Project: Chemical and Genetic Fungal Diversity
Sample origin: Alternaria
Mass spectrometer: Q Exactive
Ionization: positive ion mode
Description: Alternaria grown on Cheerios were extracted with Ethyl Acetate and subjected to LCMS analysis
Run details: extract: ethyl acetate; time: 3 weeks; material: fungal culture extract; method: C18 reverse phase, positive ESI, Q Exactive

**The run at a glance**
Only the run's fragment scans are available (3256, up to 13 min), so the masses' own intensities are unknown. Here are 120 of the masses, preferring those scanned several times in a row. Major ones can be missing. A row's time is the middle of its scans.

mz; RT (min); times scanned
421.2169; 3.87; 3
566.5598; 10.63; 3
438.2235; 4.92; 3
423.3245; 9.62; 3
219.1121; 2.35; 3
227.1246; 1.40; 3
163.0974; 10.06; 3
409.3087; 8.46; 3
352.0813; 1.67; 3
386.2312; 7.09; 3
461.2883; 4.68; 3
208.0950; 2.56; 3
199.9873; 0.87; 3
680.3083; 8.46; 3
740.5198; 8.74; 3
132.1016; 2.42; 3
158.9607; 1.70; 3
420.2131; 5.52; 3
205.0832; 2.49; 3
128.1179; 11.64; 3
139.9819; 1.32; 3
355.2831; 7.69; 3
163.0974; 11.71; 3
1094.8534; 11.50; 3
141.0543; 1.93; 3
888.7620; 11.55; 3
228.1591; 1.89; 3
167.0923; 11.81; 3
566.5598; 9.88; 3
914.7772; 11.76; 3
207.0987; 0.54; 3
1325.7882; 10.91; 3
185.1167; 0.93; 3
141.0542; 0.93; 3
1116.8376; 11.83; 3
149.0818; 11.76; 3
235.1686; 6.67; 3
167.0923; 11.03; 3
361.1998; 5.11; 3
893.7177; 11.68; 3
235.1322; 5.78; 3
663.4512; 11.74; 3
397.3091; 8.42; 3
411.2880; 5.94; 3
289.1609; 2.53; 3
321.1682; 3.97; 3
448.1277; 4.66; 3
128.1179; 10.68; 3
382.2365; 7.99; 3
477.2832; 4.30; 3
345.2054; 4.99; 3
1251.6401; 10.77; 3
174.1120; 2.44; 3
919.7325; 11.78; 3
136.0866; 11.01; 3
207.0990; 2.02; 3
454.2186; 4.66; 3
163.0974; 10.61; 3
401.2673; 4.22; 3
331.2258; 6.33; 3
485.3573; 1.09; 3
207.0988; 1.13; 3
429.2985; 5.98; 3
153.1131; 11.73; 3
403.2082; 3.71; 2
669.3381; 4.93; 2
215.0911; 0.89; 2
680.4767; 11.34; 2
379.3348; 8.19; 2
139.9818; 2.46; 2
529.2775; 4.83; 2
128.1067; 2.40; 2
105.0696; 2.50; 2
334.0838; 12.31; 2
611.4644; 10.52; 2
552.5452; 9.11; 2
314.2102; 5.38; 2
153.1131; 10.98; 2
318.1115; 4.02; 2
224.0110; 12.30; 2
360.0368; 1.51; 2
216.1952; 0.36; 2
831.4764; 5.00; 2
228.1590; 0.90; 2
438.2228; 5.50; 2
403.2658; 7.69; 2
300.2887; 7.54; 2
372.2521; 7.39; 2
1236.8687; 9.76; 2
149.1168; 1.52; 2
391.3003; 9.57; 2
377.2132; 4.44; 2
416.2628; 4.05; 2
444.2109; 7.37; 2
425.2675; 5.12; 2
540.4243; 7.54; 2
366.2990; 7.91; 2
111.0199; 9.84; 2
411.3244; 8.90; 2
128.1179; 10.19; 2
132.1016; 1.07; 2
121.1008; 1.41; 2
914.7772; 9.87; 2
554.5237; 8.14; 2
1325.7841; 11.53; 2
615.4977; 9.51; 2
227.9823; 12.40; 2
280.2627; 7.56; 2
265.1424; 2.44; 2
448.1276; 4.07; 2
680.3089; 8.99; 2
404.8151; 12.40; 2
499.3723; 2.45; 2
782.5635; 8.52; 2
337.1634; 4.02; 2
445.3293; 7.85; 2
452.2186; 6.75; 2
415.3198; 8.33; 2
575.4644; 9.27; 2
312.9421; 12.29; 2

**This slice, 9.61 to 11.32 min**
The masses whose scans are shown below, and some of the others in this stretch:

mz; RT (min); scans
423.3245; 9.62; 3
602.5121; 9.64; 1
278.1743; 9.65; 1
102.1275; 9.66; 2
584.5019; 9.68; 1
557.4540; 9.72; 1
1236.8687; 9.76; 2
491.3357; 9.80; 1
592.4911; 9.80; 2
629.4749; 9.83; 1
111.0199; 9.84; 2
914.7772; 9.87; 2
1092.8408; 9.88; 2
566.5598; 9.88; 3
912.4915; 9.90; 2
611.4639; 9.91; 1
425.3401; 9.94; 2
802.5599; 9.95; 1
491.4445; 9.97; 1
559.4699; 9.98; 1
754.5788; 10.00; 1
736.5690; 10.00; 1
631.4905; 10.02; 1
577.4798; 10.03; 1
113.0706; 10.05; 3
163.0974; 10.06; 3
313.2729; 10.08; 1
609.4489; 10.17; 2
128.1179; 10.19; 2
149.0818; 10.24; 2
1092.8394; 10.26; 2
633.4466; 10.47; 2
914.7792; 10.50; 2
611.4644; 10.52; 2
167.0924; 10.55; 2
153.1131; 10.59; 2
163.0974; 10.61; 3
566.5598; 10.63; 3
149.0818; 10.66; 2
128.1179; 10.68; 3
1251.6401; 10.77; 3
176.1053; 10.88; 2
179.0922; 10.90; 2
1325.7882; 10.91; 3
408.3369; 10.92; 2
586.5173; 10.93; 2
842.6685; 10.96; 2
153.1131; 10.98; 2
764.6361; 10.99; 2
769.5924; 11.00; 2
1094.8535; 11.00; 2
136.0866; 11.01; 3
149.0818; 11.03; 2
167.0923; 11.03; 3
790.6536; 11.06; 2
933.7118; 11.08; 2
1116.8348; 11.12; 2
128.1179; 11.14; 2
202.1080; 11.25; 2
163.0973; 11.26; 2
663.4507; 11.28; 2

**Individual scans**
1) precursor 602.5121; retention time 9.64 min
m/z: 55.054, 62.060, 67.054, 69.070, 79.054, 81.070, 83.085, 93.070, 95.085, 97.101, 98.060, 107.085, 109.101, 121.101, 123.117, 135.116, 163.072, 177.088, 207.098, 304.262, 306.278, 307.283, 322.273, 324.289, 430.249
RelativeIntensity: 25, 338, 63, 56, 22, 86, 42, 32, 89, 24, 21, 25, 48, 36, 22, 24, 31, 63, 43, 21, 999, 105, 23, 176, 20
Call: Tentative composition C38H68NO4+.

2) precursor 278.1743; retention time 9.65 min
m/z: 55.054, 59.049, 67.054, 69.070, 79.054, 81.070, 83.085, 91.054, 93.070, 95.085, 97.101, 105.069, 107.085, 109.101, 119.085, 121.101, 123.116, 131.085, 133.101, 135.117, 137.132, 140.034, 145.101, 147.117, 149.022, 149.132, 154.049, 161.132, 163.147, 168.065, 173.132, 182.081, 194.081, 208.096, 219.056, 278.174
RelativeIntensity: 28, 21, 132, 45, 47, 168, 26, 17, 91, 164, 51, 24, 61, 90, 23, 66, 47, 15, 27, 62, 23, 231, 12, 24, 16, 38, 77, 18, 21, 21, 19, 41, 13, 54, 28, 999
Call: C16H24NO3+; most likely C16H23NO3 as [M+H]+. No structure assigned.
Possible structures for C16H23NO3 [M+H]+ (probability): Cordypyridone B, C=CC1(C)CC(C)CC(C)C1c1c(O)ccn(O)c1=O (0.18); CC1CC(C)C2c3c(ccn(O)c3=O)OC(C)C2(C)C1 (0.08); Asperpyridone A, COn1ccc2c(c1=O)C1C(C)CC(C)CC1C(C)O2 (0.04); Hypocrellutin A, CC1CC(C)C2c3c(ccn(O)c3=O)OC(C)(C1)C2C (0.04); Methyl pyridoxatin, C=CC1CC(C)CC(C)C1c1c(O)ccn(OC)c1=O (0.03); something else (0.63)

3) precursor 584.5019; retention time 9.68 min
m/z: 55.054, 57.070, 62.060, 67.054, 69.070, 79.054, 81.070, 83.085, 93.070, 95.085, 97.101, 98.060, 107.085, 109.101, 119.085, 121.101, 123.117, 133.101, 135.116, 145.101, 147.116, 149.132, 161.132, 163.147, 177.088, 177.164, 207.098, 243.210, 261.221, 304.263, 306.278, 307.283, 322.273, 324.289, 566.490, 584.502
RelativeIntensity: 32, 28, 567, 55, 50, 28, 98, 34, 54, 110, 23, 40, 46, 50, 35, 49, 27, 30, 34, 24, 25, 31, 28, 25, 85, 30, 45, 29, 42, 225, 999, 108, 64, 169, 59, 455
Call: C38H66NO3+; most likely C38H65NO3 as [M+H]+. No structure assigned.
Possible structures for C38H65NO3 [M+H]+ (probability): CCC=CCC=CCC=CCCCCCCCC(=O)OCCNC(=O)CCCCCCCC=CCC=CCCCCC (in silico) (0.10); CCC=CCC=CCC=CCCCCCCCC(=O)N(CCO)C(=O)CCCCCCCC=CCC=CCCCCC (in silico) (0.05); something else (0.85)

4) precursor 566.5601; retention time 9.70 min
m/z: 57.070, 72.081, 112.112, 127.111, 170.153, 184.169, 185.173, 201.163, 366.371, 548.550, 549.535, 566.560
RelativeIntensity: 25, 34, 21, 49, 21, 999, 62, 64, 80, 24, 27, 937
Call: C35H72N3O2+; most likely C35H71N3O2 as [M+H]+. No structure assigned. Likely class: Fatty Acyls.
Possible structures for C35H71N3O2 [M+H]+ (probability): CCCCCCCCCCCCCCCCCCCC(=O)NCCCCNCCCNC(=O)CCCCCCC (in silico) (0.14); something else (0.86)

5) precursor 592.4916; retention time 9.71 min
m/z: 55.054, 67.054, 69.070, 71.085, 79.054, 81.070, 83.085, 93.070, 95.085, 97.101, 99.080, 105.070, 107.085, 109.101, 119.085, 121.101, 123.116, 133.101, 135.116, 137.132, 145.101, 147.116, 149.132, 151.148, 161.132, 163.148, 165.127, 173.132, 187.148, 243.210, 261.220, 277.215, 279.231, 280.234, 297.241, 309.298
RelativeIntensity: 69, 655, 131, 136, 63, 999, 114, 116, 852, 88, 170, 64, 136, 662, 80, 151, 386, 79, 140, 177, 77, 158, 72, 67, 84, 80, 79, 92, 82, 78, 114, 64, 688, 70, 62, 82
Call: C36H66NO5+; most likely C36H62O5 as [M+NH4]+. No structure assigned.

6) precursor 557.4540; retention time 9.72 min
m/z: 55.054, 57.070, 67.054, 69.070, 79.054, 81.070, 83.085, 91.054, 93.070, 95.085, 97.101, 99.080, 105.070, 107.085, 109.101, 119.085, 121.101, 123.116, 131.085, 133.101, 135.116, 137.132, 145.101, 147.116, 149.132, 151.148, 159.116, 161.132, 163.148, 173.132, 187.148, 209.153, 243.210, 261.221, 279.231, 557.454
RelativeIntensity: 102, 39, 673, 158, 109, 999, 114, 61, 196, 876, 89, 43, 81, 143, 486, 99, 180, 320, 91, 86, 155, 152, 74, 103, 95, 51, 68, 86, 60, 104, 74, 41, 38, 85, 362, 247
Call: Ion formula C36H61O4+; adduct and structure open. Likely class: Fatty Acyls.

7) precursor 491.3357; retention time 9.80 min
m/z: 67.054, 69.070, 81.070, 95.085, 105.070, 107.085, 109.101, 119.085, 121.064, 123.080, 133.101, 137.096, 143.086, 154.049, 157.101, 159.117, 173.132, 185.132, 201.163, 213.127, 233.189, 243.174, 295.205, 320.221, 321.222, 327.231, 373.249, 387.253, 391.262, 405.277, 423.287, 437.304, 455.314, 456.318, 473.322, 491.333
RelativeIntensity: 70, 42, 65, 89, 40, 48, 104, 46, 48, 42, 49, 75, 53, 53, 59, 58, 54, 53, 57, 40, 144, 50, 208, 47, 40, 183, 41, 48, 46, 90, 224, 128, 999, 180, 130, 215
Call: Ion formula C29H47O6+; adduct and structure open.

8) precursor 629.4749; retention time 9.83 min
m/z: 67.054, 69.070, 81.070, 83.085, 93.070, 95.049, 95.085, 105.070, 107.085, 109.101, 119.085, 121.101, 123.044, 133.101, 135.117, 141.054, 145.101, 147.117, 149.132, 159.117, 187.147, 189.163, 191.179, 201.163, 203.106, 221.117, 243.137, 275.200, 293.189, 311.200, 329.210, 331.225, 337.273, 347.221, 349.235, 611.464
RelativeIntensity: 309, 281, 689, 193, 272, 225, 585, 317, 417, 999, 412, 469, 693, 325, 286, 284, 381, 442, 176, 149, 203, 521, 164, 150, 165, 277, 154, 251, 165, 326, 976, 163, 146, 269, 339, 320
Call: C39H65O6+; most likely C39H64O6 as [M+H]+. No structure assigned.

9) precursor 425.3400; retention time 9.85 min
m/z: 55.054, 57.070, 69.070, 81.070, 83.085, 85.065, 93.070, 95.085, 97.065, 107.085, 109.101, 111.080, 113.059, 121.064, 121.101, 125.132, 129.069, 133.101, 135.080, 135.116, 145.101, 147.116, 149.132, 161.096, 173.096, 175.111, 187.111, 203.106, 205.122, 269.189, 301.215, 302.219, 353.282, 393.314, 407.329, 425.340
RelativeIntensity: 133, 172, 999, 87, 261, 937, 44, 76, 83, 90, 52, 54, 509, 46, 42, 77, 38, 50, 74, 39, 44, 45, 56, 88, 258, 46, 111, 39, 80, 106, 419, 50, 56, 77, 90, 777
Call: C29H45O2+; most likely C29H44O2 as [M+H]+. No structure assigned.

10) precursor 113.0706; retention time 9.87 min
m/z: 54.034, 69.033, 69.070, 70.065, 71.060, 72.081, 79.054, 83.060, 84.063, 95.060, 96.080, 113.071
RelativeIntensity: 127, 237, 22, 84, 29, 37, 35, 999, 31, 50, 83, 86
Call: Ion formula C5H9N2O+; adduct and structure open.

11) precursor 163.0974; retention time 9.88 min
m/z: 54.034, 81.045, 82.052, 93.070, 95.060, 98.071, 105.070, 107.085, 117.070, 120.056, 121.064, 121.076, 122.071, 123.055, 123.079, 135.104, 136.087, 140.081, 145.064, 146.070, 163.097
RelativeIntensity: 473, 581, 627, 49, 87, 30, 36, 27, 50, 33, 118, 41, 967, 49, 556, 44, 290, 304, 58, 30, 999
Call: Ion formula C8H11N4+; adduct and structure open.

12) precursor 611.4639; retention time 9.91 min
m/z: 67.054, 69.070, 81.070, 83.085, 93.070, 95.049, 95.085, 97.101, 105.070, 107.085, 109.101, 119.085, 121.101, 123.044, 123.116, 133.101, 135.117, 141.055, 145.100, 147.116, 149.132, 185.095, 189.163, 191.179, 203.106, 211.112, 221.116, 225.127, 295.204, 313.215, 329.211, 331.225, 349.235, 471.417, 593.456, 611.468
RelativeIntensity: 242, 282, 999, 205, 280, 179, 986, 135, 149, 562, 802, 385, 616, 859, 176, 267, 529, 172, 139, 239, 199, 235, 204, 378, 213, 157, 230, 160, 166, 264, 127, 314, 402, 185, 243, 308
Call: Appears at about the same time as scan 8, and together they fit one molecule, C39H64O6, as [M+H]+ there and [M+H-H2O]+ here. So this ion is probably C39H63O5+.

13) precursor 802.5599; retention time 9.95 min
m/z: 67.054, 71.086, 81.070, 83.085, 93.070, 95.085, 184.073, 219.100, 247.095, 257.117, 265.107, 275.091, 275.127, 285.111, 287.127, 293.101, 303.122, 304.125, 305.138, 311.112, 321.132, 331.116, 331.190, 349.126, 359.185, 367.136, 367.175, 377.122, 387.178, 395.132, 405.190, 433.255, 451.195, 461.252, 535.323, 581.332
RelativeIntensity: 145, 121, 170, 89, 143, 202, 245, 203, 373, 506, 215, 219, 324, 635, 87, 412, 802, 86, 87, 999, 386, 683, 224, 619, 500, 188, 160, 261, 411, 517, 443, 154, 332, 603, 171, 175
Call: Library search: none. Formula: undetermined. By mass alone: 95.085 C7H11+, 93.070 C7H9+, 81.070 C6H9+, 71.086 C5H11+, 67.054 C5H7+.

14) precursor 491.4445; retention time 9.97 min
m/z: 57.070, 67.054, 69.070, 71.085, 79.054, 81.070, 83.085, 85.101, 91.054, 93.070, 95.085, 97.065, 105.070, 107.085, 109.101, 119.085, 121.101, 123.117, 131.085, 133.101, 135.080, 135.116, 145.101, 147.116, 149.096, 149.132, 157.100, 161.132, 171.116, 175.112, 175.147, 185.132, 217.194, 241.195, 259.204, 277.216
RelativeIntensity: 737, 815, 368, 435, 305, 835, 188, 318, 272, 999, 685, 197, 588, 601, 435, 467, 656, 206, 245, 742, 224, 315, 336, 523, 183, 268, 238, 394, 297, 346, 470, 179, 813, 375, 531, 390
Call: C32H59O3+; most likely C32H58O3 as [M+H]+. No structure assigned.

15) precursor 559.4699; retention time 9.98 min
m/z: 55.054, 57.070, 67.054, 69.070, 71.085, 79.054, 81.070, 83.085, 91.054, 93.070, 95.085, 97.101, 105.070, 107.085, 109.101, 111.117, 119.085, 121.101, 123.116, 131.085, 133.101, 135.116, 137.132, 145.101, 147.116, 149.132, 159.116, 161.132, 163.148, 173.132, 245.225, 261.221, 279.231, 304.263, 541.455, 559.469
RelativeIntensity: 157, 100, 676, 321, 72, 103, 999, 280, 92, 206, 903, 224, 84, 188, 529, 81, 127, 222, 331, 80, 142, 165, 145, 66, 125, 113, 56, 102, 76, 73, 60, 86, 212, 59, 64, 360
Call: Tentative composition C36H63O4+.

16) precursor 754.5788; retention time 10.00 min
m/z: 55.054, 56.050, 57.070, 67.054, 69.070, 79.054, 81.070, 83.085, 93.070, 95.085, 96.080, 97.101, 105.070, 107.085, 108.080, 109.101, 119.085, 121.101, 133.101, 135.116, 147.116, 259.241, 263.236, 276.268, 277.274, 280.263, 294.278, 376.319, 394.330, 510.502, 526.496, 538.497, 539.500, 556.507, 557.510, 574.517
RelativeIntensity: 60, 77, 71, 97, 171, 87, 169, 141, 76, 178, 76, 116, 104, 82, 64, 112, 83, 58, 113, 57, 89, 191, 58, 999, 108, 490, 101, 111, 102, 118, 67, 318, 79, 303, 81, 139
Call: C43H80NO9+; most likely C43H79NO9 as [M+H]+. No structure assigned.

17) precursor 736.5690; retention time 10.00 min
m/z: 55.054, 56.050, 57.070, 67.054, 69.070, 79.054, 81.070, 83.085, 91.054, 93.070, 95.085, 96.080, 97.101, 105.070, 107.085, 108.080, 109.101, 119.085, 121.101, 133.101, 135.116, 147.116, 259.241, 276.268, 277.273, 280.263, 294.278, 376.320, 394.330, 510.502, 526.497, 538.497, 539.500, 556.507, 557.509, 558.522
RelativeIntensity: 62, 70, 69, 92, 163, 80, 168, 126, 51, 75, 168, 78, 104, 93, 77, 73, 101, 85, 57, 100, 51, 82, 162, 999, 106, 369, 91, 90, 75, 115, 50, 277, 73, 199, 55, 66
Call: Elutes with scan 16, and the two masses fit one molecule, C43H79NO9, as [M+H]+ there and [M+H-H2O]+ here. That would make the ion C43H78NO8+.

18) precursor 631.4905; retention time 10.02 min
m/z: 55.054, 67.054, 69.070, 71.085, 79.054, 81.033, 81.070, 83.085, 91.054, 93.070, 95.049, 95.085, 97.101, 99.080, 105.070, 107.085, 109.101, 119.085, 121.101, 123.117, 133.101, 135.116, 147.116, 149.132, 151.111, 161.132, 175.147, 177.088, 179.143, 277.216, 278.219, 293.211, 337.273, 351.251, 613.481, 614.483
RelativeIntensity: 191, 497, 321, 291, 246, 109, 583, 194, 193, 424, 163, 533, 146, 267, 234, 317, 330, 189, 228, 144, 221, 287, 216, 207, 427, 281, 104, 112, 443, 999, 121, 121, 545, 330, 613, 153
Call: Ion formula C39H67O6+; adduct and structure open. Likely class: Glycerolipids.

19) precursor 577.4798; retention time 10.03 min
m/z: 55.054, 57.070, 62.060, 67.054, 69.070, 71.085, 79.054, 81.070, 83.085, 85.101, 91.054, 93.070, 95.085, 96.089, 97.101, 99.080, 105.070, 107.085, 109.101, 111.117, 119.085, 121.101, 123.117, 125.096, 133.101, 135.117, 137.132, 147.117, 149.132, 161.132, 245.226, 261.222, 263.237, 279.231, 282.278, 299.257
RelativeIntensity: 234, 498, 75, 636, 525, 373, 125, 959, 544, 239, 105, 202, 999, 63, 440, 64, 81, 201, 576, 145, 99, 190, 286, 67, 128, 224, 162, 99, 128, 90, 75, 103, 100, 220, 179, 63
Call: Tentative composition C36H65O5+. Another ion of the same compound would help confirm this.

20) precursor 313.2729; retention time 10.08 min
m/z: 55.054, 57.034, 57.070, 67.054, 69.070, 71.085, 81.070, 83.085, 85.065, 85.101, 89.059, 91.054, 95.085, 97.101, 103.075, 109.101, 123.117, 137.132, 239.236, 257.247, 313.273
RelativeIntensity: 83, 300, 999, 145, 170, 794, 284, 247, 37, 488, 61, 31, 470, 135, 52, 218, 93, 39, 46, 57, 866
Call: Ion formula C19H37O3+; adduct and structure open. Likely class: Glycerolipids.

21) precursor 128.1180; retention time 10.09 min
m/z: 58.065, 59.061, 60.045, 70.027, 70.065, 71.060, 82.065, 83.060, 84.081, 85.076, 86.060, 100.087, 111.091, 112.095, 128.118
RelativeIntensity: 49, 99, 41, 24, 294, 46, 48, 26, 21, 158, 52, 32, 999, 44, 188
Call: Ion formula C6H14N3+; adduct and structure open.
Possible structures for C6H13N3 [M+H]+ (probability): 2-(2-methyl-4,5-dihydroimidazol-1-yl)ethanamine, CC1=NCCN1CCN (0.10); something else (0.90)

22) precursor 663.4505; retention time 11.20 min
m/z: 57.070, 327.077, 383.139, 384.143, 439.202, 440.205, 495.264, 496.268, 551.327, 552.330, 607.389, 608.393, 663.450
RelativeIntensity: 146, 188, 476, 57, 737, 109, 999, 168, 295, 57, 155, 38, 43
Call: Ion formula C42H64O4P+; adduct and structure open. Likely class: Organic phosphoric acids and derivatives.

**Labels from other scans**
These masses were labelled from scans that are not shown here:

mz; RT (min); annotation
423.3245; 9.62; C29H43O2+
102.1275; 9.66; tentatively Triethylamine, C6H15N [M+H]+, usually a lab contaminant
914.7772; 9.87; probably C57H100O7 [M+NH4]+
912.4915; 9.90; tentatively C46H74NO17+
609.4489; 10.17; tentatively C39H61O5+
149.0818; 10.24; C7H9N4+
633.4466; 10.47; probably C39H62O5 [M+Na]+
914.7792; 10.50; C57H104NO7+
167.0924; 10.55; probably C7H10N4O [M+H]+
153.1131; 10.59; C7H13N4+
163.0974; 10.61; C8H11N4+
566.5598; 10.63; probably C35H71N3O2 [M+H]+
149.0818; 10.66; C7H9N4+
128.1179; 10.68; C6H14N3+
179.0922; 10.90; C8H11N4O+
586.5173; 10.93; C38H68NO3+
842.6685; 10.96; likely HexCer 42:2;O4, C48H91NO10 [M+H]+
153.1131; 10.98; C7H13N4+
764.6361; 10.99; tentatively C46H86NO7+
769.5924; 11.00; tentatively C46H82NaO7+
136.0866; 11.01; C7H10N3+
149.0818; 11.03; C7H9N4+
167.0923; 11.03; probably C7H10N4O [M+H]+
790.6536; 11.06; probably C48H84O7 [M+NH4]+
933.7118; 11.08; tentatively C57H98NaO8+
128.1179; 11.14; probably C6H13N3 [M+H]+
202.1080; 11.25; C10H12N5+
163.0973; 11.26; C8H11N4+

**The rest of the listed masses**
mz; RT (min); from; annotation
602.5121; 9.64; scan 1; tentatively C38H68NO4+
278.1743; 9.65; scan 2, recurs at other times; probably C16H23NO3 [M+H]+ (perhaps background, or a peak's tail)
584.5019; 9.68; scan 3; probably C38H65NO3 [M+H]+
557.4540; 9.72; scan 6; C36H61O4+
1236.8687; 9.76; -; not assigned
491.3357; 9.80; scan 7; C29H47O6+
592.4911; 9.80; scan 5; probably C36H62O5 [M+NH4]+
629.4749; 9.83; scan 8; probably C39H64O6 [M+H]+
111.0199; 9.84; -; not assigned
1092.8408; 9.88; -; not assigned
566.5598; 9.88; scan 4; probably C35H71N3O2 [M+H]+
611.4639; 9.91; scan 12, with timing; probably [M+H-H2O]+ of the molecule that gives 629.4749 (C39H64O6)
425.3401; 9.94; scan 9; probably C29H44O2 [M+H]+
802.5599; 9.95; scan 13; not assigned
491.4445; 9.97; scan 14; probably C32H58O3 [M+H]+
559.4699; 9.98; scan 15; tentatively C36H63O4+
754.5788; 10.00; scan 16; probably C43H79NO9 [M+H]+
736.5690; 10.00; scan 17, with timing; probably [M+H-H2O]+ of the molecule that gives 754.5788 (C43H79NO9)
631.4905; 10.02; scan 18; C39H67O6+
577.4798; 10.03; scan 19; tentatively C36H65O5+
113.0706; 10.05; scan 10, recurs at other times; C5H9N2O+ (perhaps background, or a peak's tail)
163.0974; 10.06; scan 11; C8H11N4+
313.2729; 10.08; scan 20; C19H37O3+
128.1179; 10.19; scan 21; C6H14N3+
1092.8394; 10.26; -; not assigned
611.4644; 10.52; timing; probably [M+H]+ of the molecule that gives 633.4466 (C39H62O5)
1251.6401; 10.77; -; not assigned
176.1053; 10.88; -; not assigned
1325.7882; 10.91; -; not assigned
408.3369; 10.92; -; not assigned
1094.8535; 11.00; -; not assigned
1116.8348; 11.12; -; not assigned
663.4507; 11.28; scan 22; C42H64O4P+

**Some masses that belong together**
- At 9.83 min, 2 masses probably come from one molecule, C39H64O6: 629.4749 [M+H]+ and 611.4639 [M+H-H2O]+.
- At 10.00 min, 2 masses probably come from one molecule, C43H79NO9: 754.5788 [M+H]+ and 736.5690 [M+H-H2O]+.
- At 10.47 min, 2 masses probably come from one molecule, C39H62O5: 633.4466 [M+Na]+ and 611.4644 [M+H]+.